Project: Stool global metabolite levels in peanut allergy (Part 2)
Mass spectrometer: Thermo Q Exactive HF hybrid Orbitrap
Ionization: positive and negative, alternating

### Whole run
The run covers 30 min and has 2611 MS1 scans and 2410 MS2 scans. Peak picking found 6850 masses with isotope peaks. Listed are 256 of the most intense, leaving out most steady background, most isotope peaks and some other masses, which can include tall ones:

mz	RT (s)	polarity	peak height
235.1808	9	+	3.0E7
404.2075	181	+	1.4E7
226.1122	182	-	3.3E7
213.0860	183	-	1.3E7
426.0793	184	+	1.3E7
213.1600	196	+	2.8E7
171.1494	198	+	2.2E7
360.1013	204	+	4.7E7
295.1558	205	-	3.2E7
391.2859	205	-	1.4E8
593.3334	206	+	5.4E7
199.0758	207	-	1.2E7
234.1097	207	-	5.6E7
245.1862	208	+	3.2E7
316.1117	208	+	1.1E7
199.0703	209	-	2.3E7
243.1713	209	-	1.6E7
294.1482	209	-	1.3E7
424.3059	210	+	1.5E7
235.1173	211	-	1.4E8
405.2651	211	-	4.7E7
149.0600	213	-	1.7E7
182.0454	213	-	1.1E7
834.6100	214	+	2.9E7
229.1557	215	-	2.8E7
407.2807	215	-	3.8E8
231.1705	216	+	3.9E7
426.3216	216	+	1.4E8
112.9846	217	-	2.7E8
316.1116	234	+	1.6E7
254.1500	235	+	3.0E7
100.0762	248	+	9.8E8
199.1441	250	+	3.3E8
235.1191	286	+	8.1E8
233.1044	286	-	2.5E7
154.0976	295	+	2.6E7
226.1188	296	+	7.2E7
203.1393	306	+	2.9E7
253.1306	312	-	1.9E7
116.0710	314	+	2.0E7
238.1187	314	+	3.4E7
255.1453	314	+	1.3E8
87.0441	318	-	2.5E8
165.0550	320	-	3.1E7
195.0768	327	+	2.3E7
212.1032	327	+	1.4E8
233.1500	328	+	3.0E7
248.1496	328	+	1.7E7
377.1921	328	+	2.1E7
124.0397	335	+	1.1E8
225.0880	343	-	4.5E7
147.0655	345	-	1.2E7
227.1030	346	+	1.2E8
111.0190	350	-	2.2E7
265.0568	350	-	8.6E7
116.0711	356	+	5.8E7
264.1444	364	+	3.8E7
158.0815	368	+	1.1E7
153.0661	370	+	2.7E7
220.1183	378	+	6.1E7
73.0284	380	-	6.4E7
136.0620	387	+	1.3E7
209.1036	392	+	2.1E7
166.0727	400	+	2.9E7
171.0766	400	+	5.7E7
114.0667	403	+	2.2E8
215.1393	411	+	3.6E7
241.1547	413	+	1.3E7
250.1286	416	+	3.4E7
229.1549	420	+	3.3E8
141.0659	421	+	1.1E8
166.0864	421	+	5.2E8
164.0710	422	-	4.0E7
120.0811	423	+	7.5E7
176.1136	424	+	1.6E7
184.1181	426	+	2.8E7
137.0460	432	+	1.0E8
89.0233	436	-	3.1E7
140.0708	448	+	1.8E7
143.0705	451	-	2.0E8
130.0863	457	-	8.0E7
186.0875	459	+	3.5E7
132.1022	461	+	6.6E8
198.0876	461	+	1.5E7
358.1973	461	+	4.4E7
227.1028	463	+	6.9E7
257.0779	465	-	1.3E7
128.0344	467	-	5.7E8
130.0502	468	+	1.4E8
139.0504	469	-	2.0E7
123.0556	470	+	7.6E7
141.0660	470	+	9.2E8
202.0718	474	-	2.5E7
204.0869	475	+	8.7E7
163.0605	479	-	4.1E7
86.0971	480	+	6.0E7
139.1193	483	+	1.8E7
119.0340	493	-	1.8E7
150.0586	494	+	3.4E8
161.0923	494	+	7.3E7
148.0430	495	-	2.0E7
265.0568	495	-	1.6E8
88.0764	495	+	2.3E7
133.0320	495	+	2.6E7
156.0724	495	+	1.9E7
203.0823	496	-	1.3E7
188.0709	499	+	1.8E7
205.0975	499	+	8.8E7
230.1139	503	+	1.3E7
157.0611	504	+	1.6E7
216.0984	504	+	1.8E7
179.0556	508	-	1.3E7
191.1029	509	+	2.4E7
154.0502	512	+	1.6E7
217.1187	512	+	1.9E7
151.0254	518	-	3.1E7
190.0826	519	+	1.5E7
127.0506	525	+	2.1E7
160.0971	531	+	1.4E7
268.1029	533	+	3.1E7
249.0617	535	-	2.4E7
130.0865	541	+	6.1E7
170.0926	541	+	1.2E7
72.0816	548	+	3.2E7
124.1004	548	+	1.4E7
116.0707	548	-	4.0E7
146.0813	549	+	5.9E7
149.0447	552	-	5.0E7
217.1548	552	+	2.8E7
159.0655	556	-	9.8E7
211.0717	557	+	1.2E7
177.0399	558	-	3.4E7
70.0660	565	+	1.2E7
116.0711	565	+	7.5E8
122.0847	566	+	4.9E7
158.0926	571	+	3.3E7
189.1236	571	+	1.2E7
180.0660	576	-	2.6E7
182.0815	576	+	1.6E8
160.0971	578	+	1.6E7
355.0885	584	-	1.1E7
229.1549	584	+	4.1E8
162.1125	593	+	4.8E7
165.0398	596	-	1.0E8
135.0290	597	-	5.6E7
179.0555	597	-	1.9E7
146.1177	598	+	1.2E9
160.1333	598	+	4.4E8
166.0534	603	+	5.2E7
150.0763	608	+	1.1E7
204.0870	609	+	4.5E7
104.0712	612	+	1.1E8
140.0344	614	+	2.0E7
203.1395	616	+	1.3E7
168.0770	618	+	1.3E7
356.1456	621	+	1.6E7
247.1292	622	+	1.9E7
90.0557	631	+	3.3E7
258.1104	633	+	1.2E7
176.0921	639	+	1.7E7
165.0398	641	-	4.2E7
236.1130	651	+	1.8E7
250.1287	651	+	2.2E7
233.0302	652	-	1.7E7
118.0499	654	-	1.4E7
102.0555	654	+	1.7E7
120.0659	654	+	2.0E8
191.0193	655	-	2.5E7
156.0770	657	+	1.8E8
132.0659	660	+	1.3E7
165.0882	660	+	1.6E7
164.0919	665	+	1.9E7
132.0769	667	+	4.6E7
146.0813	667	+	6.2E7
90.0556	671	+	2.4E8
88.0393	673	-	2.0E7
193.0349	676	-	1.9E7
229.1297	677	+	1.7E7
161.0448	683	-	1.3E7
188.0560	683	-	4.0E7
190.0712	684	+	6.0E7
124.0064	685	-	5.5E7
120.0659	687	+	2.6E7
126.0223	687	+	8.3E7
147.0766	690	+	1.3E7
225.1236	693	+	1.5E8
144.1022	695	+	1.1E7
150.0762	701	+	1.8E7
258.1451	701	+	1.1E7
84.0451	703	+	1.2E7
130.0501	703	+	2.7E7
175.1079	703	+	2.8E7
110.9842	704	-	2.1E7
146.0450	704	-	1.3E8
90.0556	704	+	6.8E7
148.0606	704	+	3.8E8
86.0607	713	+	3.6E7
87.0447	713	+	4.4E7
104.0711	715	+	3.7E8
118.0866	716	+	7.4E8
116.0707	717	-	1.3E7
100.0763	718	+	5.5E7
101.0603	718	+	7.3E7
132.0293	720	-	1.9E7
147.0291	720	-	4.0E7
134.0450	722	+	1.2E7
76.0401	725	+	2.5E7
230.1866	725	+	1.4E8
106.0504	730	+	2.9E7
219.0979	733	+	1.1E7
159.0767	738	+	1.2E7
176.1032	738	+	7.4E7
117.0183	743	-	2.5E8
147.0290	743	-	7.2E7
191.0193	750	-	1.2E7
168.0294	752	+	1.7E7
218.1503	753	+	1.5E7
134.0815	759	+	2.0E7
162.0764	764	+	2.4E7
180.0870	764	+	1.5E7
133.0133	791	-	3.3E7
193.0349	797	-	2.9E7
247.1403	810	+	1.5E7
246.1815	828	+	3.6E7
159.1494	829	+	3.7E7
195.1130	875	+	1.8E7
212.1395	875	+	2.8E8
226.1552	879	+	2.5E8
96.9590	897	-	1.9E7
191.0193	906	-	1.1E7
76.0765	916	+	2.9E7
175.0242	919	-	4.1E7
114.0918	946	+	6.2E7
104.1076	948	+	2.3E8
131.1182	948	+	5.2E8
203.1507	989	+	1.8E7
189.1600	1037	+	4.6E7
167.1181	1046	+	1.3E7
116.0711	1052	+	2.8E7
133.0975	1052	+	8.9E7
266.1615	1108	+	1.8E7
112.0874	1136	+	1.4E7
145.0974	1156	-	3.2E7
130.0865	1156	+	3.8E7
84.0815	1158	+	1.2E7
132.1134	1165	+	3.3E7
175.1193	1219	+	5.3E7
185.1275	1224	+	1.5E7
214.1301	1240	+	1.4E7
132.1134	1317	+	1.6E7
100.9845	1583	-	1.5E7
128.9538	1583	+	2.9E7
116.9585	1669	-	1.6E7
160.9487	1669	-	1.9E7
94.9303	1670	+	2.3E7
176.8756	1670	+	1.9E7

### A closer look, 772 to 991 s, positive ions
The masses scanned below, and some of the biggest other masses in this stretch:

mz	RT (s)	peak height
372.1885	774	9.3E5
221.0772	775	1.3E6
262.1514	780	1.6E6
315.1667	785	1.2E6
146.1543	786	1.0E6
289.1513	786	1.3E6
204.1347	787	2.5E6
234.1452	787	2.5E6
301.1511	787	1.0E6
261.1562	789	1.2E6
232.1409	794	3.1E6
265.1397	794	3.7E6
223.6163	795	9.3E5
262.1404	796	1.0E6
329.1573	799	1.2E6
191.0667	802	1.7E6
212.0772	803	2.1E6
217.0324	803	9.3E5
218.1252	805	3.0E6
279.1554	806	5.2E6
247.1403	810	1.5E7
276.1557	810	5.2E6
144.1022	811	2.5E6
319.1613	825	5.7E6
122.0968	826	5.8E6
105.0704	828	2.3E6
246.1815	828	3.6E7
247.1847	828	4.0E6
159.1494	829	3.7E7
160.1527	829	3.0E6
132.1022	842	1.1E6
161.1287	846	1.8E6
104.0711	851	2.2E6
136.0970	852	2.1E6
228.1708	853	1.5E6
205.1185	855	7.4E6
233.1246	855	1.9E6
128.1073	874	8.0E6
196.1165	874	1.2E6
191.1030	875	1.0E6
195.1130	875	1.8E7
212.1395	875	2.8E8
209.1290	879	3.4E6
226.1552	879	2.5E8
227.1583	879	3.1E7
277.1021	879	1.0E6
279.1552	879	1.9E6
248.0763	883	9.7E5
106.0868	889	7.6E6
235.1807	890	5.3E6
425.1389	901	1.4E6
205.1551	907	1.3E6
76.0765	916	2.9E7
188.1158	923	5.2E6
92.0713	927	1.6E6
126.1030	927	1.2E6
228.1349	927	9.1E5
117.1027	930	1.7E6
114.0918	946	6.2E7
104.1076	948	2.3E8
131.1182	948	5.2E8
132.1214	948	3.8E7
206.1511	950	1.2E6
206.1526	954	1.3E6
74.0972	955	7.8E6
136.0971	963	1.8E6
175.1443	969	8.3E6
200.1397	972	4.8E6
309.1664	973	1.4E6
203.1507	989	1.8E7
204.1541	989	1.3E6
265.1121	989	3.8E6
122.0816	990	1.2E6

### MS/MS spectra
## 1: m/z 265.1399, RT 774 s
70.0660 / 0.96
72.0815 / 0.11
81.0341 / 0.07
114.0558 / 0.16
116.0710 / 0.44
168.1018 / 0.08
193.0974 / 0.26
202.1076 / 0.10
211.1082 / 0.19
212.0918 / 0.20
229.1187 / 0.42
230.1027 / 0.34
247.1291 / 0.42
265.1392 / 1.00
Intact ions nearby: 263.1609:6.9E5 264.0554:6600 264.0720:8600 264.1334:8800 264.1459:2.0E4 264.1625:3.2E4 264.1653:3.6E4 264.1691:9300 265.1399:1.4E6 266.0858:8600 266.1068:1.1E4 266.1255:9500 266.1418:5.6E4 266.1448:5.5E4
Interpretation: Likely formula C10H20N2O6 ([M+H]+, ion C10H21N2O6+). Estimated probability 0.94.
Peak assignments: 70.0660 = C4H8N+ | 72.0815 = C4H10N+ | 81.0341 = C5H5O+ | 114.0558 = C5H8NO2+ | 116.0710 = C5H10NO2+ | 168.1018 = C9H14NO2+ | 193.0974 = C10H13N2O2+ | 202.1076 = C9H16NO4+ | 211.1082 = C10H15N2O3+ | 212.0918 = C10H14NO4+ | 229.1187 = C10H17N2O4+ | 230.1027 = C10H16NO5+ | 247.1291 = C10H19N2O5+ | 265.1392 = precursor

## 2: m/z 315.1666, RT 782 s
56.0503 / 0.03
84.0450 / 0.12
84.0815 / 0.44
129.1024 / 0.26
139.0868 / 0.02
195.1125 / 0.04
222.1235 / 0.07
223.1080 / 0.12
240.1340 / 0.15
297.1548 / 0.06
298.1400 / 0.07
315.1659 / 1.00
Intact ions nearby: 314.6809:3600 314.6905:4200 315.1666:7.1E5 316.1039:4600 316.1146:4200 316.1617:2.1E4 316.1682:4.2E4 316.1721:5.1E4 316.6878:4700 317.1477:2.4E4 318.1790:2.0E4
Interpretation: The ion is C13H23N4O5+. Estimated probability 0.94.
Peak assignments: 56.0503 = C3H6N+ | 84.0450 = C4H6NO+ | 84.0815 = C5H10N+ | 129.1024 = C6H13N2O+ | 139.0868 = C7H11N2O+ | 195.1125 = C10H15N2O2+ | 222.1235 = C11H16N3O2+ | 223.1080 = C11H15N2O3+ | 240.1340 = C11H18N3O3+ | 297.1548 = C13H21N4O4+ | 298.1400 = C13H20N3O5+ | 315.1659 = precursor
Structure candidates, most likely first: Glu-Lys-Gly, NCCCCC(NC(=O)C(N)CCC(=O)O)C(=O)NCC(=O)O as [M+H-H2O]+ (0.18) | NCCCCC(NC(=O)C1CCC(=O)N1)C(=O)NCC(=O)O as [M+H]+ (in silico) (0.04) | none of these (0.78)

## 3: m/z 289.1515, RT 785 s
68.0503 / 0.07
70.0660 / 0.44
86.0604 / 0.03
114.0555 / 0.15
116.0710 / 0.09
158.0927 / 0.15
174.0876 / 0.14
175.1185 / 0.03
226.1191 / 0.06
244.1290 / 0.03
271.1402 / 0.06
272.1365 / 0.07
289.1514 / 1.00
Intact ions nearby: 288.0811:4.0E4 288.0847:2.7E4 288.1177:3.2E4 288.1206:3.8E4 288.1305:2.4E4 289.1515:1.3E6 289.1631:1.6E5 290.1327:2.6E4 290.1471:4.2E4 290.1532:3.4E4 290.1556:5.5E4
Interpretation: Best ion formula, uncertain: C11H21N4O5+. Estimated probability 0.54. Class: Carboxylic acids and derivatives.
Peak assignments: 68.0503 = C4H6N+ | 70.0660 = C4H8N+ | 86.0604 = C4H8NO+ | 114.0555 = C5H8NO2+ | 116.0710 = C5H10NO2+ | 158.0927 = C6H12N3O2+ | 174.0876 = C6H12N3O3+ | 175.1185 = C6H15N4O2+ | 226.1191 = C10H16N3O3+ | 244.1290 = C10H18N3O4+ | 271.1402 = C11H19N4O4+ | 289.1514 = precursor

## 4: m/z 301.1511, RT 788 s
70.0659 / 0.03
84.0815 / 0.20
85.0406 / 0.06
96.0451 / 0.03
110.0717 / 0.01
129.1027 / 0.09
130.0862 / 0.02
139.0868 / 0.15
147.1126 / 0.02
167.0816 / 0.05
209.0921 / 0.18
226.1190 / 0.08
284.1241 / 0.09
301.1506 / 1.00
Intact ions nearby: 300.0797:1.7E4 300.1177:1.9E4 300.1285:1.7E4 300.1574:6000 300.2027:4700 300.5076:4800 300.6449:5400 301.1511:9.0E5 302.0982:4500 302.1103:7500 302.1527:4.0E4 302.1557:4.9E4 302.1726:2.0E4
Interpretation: The ion is C12H21N4O5+. Estimated probability 0.93.
Peak assignments: 70.0659 = C4H8N+ | 84.0815 = C5H10N+ | 85.0406 = C3H5N2O+ | 96.0451 = C5H6NO+ | 110.0717 = C5H8N3+ | 129.1027 = C6H13N2O+ | 130.0862 = C6H12NO2+ | 139.0868 = C7H11N2O+ | 147.1126 = C6H15N2O2+ | 167.0816 = C8H11N2O2+ | 209.0921 = C10H13N2O3+ | 226.1190 = C10H16N3O3+ | 284.1241 = C12H18N3O5+ | 301.1506 = precursor

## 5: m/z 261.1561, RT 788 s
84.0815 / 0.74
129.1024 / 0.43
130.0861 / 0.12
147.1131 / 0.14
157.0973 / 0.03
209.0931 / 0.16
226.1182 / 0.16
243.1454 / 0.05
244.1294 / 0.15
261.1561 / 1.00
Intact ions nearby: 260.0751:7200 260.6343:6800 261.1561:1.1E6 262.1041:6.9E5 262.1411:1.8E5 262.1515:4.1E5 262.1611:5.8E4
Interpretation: [M+H]+ of C10H20N4O4; a weak lead is Asparaginyl-Lysine, NCCCCC(NC(=O)C(N)CC(N)=O)C(=O)O or something close to it. Estimated probability 0.65. Class: Carboxylic acids and derivatives.
Peak assignments: 84.0815 = C5H10N+ | 129.1024 = C6H13N2O+ | 130.0861 = C6H12NO2+ | 147.1131 = C6H15N2O2+ | 157.0973 = C7H13N2O2+ | 226.1182 = C10H16N3O3+ | 243.1454 = C10H19N4O3+ | 244.1294 = C10H18N3O4+ | 261.1561 = precursor

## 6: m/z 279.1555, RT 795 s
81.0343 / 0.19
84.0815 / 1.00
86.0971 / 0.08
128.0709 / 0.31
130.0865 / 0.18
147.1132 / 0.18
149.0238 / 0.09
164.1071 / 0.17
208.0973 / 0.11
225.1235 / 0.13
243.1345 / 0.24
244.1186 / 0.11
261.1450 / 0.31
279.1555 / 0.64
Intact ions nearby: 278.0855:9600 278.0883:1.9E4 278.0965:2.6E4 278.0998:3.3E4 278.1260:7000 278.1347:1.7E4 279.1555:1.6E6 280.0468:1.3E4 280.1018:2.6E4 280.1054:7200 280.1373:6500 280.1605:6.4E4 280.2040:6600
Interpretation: Likely formula C11H22N2O6 ([M+H]+, ion C11H23N2O6+). Estimated probability 0.96.
Peak assignments: 81.0343 = C5H5O+ | 84.0815 = C5H10N+ | 86.0971 = C5H12N+ | 128.0709 = C6H10NO2+ | 130.0865 = C6H12NO2+ | 147.1132 = C6H15N2O2+ | 149.0238 = C8H5O3+ | 164.1071 = C10H14NO+ | 208.0973 = C11H14NO3+ | 225.1235 = C11H17N2O3+ | 243.1345 = C11H19N2O4+ | 244.1186 = C11H18NO5+ | 261.1450 = C11H21N2O5+ | 279.1555 = precursor
Structure candidates for C11H22N2O6 [M+H]+, most likely first: NC(CCCCNCC(=O)C(O)C(O)CO)C(=O)O (0.22) | NC(CCCCNCC1(O)OCC(O)C1O)C(=O)O (0.22) | none of these (0.56)

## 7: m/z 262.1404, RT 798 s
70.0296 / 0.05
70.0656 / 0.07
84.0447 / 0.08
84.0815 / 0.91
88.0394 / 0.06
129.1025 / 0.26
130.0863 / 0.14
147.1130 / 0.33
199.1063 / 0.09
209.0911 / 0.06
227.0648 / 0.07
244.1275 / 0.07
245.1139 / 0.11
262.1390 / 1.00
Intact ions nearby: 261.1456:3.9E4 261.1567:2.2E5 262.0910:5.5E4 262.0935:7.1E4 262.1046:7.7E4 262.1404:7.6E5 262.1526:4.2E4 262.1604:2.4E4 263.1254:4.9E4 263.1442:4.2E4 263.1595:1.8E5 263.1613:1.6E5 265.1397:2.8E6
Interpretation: Likely formula C10H19N3O5 ([M+H]+, ion C10H20N3O5+). Estimated probability 0.95. Class: Carboxylic acids and derivatives.
Peak assignments: 70.0296 = C3H4NO+ | 70.0656 = C4H8N+ | 84.0447 = C4H6NO+ | 84.0815 = C5H10N+ | 88.0394 = C3H6NO2+ | 129.1025 = C6H13N2O+ | 130.0863 = C6H12NO2+ | 147.1130 = C6H15N2O2+ | 245.1139 = C10H17N2O5+ | 262.1390 = precursor
Structure candidates for C10H19N3O5 [M+H]+, most likely first: Aspartylysine, NCCCCC(NC(=O)CC(N)C(=O)O)C(=O)O (0.48) | Alpha-Aspartyl-lysine, NCCCCC(NC(=O)C(N)CC(=O)O)C(=O)O (0.03) | none of these (0.49)

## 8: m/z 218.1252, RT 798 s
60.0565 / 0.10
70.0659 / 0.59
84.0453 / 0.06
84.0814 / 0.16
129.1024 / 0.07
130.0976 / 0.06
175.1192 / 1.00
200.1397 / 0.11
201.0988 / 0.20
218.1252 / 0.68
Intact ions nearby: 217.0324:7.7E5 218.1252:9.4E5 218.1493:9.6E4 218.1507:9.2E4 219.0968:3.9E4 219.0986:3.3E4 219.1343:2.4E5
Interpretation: Likely formula C7H15N5O3 ([M+H]+, ion C7H16N5O3+). Estimated probability 0.96. Class: Carboxylic acids and derivatives.
Peak assignments: 70.0659 = C4H8N+ | 84.0453 = C4H6NO+ | 84.0814 = C5H10N+ | 129.1024 = C6H13N2O+ | 130.0976 = C5H12N3O+ | 175.1192 = C6H15N4O2+ | 201.0988 = C7H13N4O3+ | 218.1252 = precursor
Structure candidates for C7H15N5O3 [M+H]+, most likely first: NC(=O)NC(CCCN=C(N)N)C(=O)O (0.49) | none of these (0.51)

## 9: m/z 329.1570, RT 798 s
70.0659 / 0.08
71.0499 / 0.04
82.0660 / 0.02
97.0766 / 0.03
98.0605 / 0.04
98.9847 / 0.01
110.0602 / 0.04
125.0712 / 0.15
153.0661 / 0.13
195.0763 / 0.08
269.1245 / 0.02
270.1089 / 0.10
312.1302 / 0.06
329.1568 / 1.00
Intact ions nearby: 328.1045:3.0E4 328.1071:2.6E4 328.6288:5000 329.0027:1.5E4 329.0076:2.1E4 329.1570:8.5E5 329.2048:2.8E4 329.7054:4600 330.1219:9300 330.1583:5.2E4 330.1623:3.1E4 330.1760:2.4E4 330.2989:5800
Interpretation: Likely formula C12H20N6O5 ([M+H]+, ion C12H21N6O5+). Estimated probability 0.74.
Peak assignments: 70.0659 = C4H8N+ | 71.0499 = C4H7O+ | 82.0660 = C5H8N+ | 97.0766 = C5H9N2+ | 98.0605 = C5H8NO+ | 110.0602 = C6H8NO+ | 125.0712 = C6H9N2O+ | 153.0661 = C7H9N2O2+ | 195.0763 = C9H11N2O3+ | 269.1245 = C11H17N4O4+ | 270.1089 = C11H16N3O5+ | 312.1302 = C12H18N5O5+ | 329.1568 = precursor
Structure candidates for C12H20N6O5 [M+H]+, most likely first: NC(N)=NCCCC1NC(=O)C(CC(=O)NCC(=O)O)NC1=O (in silico) (0.14) | none of these (0.86)

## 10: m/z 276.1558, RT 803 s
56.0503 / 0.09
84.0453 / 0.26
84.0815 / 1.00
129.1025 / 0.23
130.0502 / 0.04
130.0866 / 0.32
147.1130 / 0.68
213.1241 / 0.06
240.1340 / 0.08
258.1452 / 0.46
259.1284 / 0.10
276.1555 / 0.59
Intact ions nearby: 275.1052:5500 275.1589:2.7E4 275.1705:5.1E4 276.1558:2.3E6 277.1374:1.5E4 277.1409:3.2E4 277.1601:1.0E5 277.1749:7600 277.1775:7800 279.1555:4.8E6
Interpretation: Likely formula C11H21N3O5 ([M+H]+, ion C11H22N3O5+). Estimated probability 0.96. Class: Carboxylic acids and derivatives.
Peak assignments: 56.0503 = C3H6N+ | 84.0453 = C4H6NO+ | 84.0815 = C5H10N+ | 129.1025 = C6H13N2O+ | 130.0502 = C5H8NO3+ | 130.0866 = C6H12NO2+ | 147.1130 = C6H15N2O2+ | 213.1241 = C10H17N2O3+ | 240.1340 = C11H18N3O3+ | 258.1452 = C11H20N3O4+ | 259.1284 = C11H19N2O5+ | 276.1555 = precursor
Structure candidates for C11H21N3O5 [M+H]+, most likely first: H-Glu-Lys-OH, NCCCCC(NC(=O)C(N)CCC(=O)O)C(=O)O (0.44) | gamma-Glutamyllysine, NCCCCC(NC(=O)CCC(N)C(=O)O)C(=O)O (0.20) | lysylglutamic acid, NCCCCC(N)C(=O)NC(CCC(=O)O)C(=O)O (0.11) | none of these (0.25)

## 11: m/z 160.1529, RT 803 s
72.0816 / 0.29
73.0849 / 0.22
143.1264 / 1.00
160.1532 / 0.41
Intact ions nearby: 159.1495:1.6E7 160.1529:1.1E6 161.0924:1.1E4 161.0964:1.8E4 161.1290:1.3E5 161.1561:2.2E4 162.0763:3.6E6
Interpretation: The ion is C8H19N2O+. What was isolated is the M+1 isotope of that ion.

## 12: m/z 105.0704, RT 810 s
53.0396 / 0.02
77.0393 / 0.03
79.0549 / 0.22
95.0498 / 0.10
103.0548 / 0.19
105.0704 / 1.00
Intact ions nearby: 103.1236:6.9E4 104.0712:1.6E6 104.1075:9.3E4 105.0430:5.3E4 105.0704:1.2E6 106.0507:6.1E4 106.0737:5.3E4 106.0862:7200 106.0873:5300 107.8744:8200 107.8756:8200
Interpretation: The ion is C8H9+.

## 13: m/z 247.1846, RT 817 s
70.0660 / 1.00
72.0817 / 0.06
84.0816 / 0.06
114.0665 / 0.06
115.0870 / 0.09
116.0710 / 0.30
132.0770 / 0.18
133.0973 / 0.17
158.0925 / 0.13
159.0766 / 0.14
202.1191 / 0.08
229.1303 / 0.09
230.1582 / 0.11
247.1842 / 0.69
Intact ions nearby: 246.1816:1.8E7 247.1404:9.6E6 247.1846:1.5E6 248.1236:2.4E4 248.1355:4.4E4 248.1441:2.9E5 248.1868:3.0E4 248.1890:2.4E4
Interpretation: [M+H]+ of C11H23N3O3; best candidate, uncertain: N8-succinylspermidine, NCCCNCCCCNC(=O)CCC(=O)O. What was isolated is the M+1 isotope of that ion. Estimated probability 0.51. The spectrum may be mixed.

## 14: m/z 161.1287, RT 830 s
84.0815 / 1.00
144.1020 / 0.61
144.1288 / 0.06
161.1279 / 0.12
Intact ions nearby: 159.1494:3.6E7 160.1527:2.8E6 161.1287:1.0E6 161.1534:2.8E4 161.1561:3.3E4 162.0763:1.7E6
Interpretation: The ion is C7H17N2O2+. Estimated probability 1.00. Class: Carboxylic acids and derivatives.
Peak assignments: 84.0815 = C5H10N+ | 144.1020 = C7H14NO2+ | 161.1279 = precursor

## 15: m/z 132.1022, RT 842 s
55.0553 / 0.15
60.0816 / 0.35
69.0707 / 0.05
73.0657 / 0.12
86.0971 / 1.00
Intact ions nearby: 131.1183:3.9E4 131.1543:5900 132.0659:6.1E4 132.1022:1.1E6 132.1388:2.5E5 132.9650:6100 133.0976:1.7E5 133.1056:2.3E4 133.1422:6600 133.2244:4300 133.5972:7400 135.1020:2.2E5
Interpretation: Likely formula C6H13NO2 ([M+H]+, ion C6H14NO2+). Estimated probability 0.95. Class: Carboxylic acids and derivatives.
Peak assignments: 55.0553 = C4H7+ | 60.0816 = C3H10N+ | 69.0707 = C5H9+ | 73.0657 = C4H9O+ | 86.0971 = C5H12N+
Structure candidates for C6H13NO2 [M+H]+, most likely first: Leucine, CC(C)CC(N)C(=O)O (0.37) | Isoleucine, CCC(C)C(N)C(=O)O (0.08) | none of these (0.55)

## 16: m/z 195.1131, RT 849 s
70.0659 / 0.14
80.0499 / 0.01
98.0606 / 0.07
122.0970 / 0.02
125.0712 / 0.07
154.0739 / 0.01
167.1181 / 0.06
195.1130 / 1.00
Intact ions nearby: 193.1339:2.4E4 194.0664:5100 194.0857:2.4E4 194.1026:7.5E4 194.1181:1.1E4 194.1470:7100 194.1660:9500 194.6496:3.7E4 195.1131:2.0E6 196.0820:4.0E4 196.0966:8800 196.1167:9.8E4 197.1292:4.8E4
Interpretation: The ion is C10H15N2O2+. Estimated probability 1.00.
Peak assignments: 70.0659 = C4H8N+ | 80.0499 = C5H6N+ | 98.0606 = C5H8NO+ | 122.0970 = C8H12N+ | 125.0712 = C6H9N2O+ | 167.1181 = C9H15N2O+ | 195.1130 = precursor
Structure candidates for C10H14N2O2 [M+H]+, most likely first: O=C1C2CCCN2C(=O)C2CCCN12 (0.35) | C=CCC1NC(=O)C2CCCN2C1=O (0.09) | 3,6-bis(prop-2-enyl)piperazine-2,5-dione, C=CCC1NC(=O)C(CC=C)NC1=O (0.03) | none of these (0.53)

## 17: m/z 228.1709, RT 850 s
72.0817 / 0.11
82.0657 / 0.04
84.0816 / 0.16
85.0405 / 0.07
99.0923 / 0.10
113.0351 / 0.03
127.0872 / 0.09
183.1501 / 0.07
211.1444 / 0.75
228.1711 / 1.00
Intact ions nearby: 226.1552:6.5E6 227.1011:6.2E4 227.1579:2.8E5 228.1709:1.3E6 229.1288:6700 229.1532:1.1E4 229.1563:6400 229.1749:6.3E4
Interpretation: The ion is C11H22N3O2+. Estimated probability 0.97. Class: Carboxylic acids and derivatives.
Peak assignments: 72.0817 = C4H10N+ | 82.0657 = C5H8N+ | 84.0816 = C5H10N+ | 85.0405 = C3H5N2O+ | 99.0923 = C5H11N2+ | 113.0351 = C4H5N2O2+ | 127.0872 = C6H11N2O+ | 183.1501 = C10H19N2O+ | 211.1444 = C11H19N2O2+ | 228.1711 = precursor
Structure candidates for C11H21N3O2 [M+H]+, most likely first: 3-(4-aminobutyl)-6-propan-2-ylpiperazine-2,5-dione, CC(C)C1NC(=O)C(CCCCN)NC1=O (in silico) (0.10) | none of these (0.90)

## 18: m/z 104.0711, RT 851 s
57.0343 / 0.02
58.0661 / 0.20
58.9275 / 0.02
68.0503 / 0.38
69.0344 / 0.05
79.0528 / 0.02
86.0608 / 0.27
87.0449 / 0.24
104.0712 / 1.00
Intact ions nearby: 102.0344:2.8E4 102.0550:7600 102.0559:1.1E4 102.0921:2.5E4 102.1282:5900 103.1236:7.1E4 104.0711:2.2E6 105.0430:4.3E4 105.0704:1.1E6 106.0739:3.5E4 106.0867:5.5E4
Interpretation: Likely formula C4H9NO2 ([M+H]+, ion C4H10NO2+). Estimated probability 0.82.
Peak assignments: 57.0343 = C3H5O+ | 58.0661 = C3H8N+ | 68.0503 = C4H6N+ | 69.0344 = C4H5O+ | 86.0608 = C4H8NO+ | 87.0449 = C4H7O2+ | 104.0712 = precursor

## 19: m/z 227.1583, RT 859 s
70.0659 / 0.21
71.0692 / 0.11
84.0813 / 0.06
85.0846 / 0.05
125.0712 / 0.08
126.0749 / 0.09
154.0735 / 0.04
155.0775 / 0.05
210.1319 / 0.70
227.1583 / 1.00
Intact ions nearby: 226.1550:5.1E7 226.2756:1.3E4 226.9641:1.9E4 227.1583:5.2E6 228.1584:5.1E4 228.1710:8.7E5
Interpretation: The ion is C11H20N3O2+. What was isolated is the M+1 isotope of that ion.

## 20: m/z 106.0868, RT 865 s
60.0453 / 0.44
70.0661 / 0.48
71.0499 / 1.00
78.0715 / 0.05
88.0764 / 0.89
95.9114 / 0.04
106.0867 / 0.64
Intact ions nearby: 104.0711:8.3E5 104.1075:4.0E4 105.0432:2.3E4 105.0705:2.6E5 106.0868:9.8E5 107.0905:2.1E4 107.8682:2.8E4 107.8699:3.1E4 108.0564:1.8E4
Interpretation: Likely formula C4H11NO2 ([M+H]+, ion C4H12NO2+). Estimated probability 0.94.
Peak assignments: 60.0453 = C2H6NO+ | 70.0661 = C4H8N+ | 71.0499 = C4H7O+ | 88.0764 = C4H10NO+ | 106.0867 = precursor
Structure candidates for C4H11NO2 [M+H]+, most likely first: 2-aminobutane-1,4-diol, NC(CO)CCO (0.10) | 2-Amino-2-methyl-1,3-propanediol, CC(N)(CO)CO (0.10) | 3-aminobutane-1,2-diol, CC(N)C(O)CO (0.05) | Threoninol, CC(O)C(N)CO (0.04) | 2-aminobutane-1,1-diol, CCC(N)C(O)O (0.04) | none of these (0.67)

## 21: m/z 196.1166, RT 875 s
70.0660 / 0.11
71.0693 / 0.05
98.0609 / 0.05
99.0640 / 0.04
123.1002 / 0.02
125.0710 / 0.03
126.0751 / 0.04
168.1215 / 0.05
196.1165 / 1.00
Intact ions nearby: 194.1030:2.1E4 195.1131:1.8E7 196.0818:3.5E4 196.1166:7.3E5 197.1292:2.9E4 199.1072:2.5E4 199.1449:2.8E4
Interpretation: Mass differences fit CO to 168.1215. Low-mass fragments fit 70.0660 C4H8N+. Commonly read as 70.0660 (proline immonium), though other structures fit. Formula: undetermined. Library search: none.

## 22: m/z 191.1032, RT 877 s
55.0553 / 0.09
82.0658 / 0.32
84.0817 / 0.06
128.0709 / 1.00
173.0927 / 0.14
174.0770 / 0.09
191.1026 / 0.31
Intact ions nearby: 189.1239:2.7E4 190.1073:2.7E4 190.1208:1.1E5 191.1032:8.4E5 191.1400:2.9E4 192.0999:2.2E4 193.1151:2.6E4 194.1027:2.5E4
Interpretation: [M+H]+ of 2,6-diaminopimelic acid (C7H14N2O4); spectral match. C(=O)(O)C(N)CCCC(N)C(=O)O.
Peak assignments: 55.0553 = C4H7+ | 82.0658 = C5H8N+ | 84.0817 = C5H10N+ | 128.0709 = C6H10NO2+ | 173.0927 = C7H13N2O3+ | 174.0770 = C7H12NO4+ | 191.1026 = precursor

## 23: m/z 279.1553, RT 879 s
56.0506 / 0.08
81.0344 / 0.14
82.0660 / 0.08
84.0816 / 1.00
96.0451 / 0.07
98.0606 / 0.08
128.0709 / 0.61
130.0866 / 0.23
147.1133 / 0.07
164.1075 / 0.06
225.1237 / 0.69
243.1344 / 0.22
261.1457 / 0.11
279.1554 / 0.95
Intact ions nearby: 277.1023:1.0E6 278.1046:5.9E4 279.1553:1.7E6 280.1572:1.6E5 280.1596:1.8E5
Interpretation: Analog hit: fructosyl-lysine | NC(CCCCNCC(=O)C(O)C(O)C(O)CO)C(=O)O | [M+H]+ | delta -30.0106 | -CH2O. That gives C11H22N2O6 ([M+H]+). The scaffold is a hypothesis.
Peak assignments: 81.0344 = C5H5O+ | 82.0660 = C5H8N+ | 84.0816 = C5H10N+ | 96.0451 = C5H6NO+ | 98.0606 = C5H8NO+ | 128.0709 = C6H10NO2+ | 130.0866 = C6H12NO2+ | 147.1133 = C6H15N2O2+ | 164.1075 = C10H14NO+ | 225.1237 = C11H17N2O3+ | 243.1344 = C11H19N2O4+ | 261.1457 = C11H21N2O5+ | 279.1554 = precursor

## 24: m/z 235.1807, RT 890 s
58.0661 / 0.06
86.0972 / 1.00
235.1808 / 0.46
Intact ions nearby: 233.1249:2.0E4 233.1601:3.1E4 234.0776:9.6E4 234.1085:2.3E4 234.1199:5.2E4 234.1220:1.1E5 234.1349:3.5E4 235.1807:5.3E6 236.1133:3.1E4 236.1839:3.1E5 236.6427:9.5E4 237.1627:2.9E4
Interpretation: Likely formula C14H22N2O ([M+H]+, ion C14H23N2O+). Estimated probability 0.99.
Peak assignments: 58.0661 = C3H8N+ | 86.0972 = C5H12N+ | 235.1808 = precursor

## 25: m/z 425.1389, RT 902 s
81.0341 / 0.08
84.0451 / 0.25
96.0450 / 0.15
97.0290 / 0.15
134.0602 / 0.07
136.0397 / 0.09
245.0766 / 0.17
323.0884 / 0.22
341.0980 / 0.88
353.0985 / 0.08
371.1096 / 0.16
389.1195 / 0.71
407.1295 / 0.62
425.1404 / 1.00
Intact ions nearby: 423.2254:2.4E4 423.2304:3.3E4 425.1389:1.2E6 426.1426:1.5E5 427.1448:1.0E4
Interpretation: Mass differences fit H2O to 407.1295, 2 H2O to 389.1195, C6H12O6 to 245.0766. Tentative formulas, best first: C15H25N2O12+ 0.67. Assuming C15H25N2O12+: assigned product ions: 407.1295 C15H23N2O11+, 389.1195 C15H21N2O10+, 371.1096 C15H19N2O9+, 353.0985 C15H17N2O8+, 341.0980 C14H17N2O8+, 323.0884 C14H15N2O7+, 245.0766 C9H13N2O6+, 136.0397 C7H6NO2+, 134.0602 C8H8NO+, 97.0290 C5H5O2+, 96.0450 C5H6NO+, 84.0451 C4H6NO+, 81.0341 C5H5O+. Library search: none.

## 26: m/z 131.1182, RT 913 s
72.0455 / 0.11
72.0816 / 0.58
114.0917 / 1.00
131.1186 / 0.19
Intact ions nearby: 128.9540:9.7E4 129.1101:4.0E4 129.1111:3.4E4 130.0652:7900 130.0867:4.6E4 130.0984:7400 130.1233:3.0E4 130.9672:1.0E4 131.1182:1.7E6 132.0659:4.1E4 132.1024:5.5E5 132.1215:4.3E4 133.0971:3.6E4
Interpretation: [M+H]+ of C6H14N2O; best candidate, uncertain: N-acetylputrescine, CC(=O)NCCCCN. Estimated probability 0.53. Class: Carboximidic acids and derivatives.
Peak assignments: 72.0455 = C3H6NO+ | 72.0816 = C4H10N+ | 114.0917 = C6H12NO+ | 131.1186 = precursor
Structure candidates for C6H14N2O [M+H]+, most likely first: N-acetylputrescine, CC(=O)NCCCCN (0.53) | none of these (0.47)

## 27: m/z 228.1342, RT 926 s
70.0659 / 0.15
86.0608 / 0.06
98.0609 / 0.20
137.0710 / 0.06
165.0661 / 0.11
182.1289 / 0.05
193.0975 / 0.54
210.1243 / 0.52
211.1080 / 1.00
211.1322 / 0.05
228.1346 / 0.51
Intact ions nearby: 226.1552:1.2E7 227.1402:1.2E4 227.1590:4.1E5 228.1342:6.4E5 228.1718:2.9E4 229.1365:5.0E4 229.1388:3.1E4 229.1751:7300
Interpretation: The ion is C10H18N3O3+. Estimated probability 0.98.
Peak assignments: 70.0659 = C4H8N+ | 86.0608 = C4H8NO+ | 98.0609 = C5H8NO+ | 137.0710 = C7H9N2O+ | 165.0661 = C8H9N2O2+ | 182.1289 = C9H16N3O+ | 193.0975 = C10H13N2O2+ | 210.1243 = C10H16N3O2+ | 211.1080 = C10H15N2O3+ | 228.1346 = precursor

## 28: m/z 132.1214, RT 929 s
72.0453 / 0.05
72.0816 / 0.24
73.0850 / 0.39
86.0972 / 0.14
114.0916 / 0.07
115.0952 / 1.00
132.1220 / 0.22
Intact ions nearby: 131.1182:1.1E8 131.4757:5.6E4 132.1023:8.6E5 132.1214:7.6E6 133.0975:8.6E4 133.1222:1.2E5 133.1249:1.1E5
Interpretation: The ion is C6H15N2O+. What was isolated is the M+1 isotope of that ion.

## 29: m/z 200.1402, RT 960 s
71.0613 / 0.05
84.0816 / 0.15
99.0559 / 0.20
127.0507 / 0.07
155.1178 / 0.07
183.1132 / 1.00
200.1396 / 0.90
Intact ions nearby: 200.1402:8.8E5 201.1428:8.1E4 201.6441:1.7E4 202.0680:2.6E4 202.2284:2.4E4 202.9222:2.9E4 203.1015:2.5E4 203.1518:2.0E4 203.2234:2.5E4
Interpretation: The ion is C9H18N3O2+. Estimated probability 0.99. Class: Carboxylic acids and derivatives.
Peak assignments: 71.0613 = C3H7N2+ | 84.0816 = C5H10N+ | 99.0559 = C4H7N2O+ | 127.0507 = C5H7N2O2+ | 155.1178 = C8H15N2O+ | 183.1132 = C9H15N2O2+ | 200.1396 = precursor
Structure candidates for C9H17N3O2 [M+H]+, most likely first: 3-(4-aminobutyl)-6-methylpiperazine-2,5-dione, CC1NC(=O)C(CCCCN)NC1=O (0.27) | none of these (0.73)

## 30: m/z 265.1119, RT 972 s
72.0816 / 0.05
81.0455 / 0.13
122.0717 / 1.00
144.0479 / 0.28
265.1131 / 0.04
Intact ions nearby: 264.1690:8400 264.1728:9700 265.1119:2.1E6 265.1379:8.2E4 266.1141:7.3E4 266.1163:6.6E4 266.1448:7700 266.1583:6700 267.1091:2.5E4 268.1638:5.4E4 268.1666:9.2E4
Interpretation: The ion is C12H17N4OS+. Estimated probability 1.00.
Peak assignments: 72.0816 = C4H10N+ | 81.0455 = C4H5N2+ | 122.0717 = C6H8N3+ | 144.0479 = C6H10NOS+ | 265.1131 = precursor

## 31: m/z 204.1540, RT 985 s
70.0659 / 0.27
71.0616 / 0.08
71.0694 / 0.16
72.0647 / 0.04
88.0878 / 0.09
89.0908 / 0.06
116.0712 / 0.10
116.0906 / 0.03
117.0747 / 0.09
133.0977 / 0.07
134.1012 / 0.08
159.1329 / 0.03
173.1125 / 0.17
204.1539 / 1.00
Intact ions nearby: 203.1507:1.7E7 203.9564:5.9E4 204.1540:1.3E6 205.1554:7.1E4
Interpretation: Mass differences fit CH5N to 173.1125, CH3NO to 159.1329. Low-mass fragments fit 88.0878 C3H10N3+, 70.0659 C4H8N+. Commonly read as 70.0659 (proline immonium), though other structures fit. Formula: undetermined. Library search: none.

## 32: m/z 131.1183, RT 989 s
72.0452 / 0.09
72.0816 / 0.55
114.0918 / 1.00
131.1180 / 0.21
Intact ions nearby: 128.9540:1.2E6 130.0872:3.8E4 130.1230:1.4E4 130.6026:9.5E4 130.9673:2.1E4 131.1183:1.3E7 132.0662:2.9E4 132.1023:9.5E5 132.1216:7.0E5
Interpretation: Likely formula C6H14N2O ([M+H]+, ion C6H15N2O+). Estimated probability 1.00.
Peak assignments: 72.0452 = C3H6NO+ | 72.0816 = C4H10N+ | 114.0918 = C6H12NO+ | 131.1180 = precursor
Structure candidates for C6H14N2O [M+H]+, most likely first: N-acetylputrescine, CC(=O)NCCCCN (0.50) | none of these (0.50)

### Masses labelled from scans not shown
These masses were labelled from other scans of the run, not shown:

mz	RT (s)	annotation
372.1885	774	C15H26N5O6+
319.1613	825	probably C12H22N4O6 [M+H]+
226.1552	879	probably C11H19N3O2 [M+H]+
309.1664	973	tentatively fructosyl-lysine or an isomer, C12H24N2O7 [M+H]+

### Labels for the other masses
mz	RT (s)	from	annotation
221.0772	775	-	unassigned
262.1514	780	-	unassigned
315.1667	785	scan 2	C13H23N4O5+
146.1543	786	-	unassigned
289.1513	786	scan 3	tentatively C11H21N4O5+
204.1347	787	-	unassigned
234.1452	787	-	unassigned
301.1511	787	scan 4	C12H21N4O5+
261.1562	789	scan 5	tentatively Asparaginyl-Lysine or an isomer, C10H20N4O4 [M+H]+
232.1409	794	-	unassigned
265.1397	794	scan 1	probably C10H20N2O6 [M+H]+
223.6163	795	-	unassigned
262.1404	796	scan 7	probably C10H19N3O5 [M+H]+
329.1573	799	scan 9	probably C12H20N6O5 [M+H]+
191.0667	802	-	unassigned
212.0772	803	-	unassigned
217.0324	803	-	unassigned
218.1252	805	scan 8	probably C7H15N5O3 [M+H]+
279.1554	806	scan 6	probably C11H22N2O6 [M+H]+
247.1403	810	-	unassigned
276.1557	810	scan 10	probably C11H21N3O5 [M+H]+
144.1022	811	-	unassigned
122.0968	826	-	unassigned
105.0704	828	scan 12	probably C8H9+
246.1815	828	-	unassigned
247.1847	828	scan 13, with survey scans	probably an isotope peak of 246.1815
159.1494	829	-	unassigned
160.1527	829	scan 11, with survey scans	probably an isotope peak of 159.1494
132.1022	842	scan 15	probably C6H13NO2 [M+H]+
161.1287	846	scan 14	C7H17N2O2+
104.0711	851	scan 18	probably C4H9NO2 [M+H]+
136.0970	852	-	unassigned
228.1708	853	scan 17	C11H22N3O2+
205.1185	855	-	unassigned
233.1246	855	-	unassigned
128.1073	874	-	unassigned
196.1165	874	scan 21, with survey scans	probably an isotope peak of 195.1130
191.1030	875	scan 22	putatively 2,6-diaminopimelic acid, C7H14N2O4 [M+H]+
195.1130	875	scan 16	C10H15N2O2+
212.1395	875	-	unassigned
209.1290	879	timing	probably [M+H-NH3]+ of the molecule that gives 226.1552 (C11H19N3O2)
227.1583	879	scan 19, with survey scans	probably an isotope peak of 226.1552
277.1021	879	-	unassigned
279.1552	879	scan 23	probably C11H22N2O6 [M+H]+
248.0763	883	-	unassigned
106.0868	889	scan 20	probably C4H11NO2 [M+H]+
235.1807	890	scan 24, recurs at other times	probably C14H22N2O [M+H]+ (perhaps background, or a peak's tail)
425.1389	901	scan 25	unassigned
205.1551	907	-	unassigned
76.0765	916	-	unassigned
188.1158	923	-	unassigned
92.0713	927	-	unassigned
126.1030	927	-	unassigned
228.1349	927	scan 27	C10H18N3O3+
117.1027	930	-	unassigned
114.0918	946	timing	probably [M+H-NH3]+ of the molecule that gives 131.1182 (tentatively N-acetylputrescine)
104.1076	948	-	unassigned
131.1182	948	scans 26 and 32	tentatively N-acetylputrescine, C6H14N2O [M+H]+
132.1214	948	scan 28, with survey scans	probably an isotope peak of 131.1182
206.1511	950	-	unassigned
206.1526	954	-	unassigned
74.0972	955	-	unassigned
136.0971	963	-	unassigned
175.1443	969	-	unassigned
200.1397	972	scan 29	C9H18N3O2+
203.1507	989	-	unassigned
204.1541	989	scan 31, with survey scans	probably an isotope peak of 203.1507
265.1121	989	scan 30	C12H17N4OS+
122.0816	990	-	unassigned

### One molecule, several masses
- At 879 s, 2 masses probably come from one molecule, C11H19N3O2: 226.1552 [M+H]+ and 209.1290 [M+H-NH3]+.
- At 948 s, 2 masses probably come from one molecule, tentatively N-acetylputrescine (C6H14N2O): 131.1182 [M+H]+ and 114.0918 [M+H-NH3]+.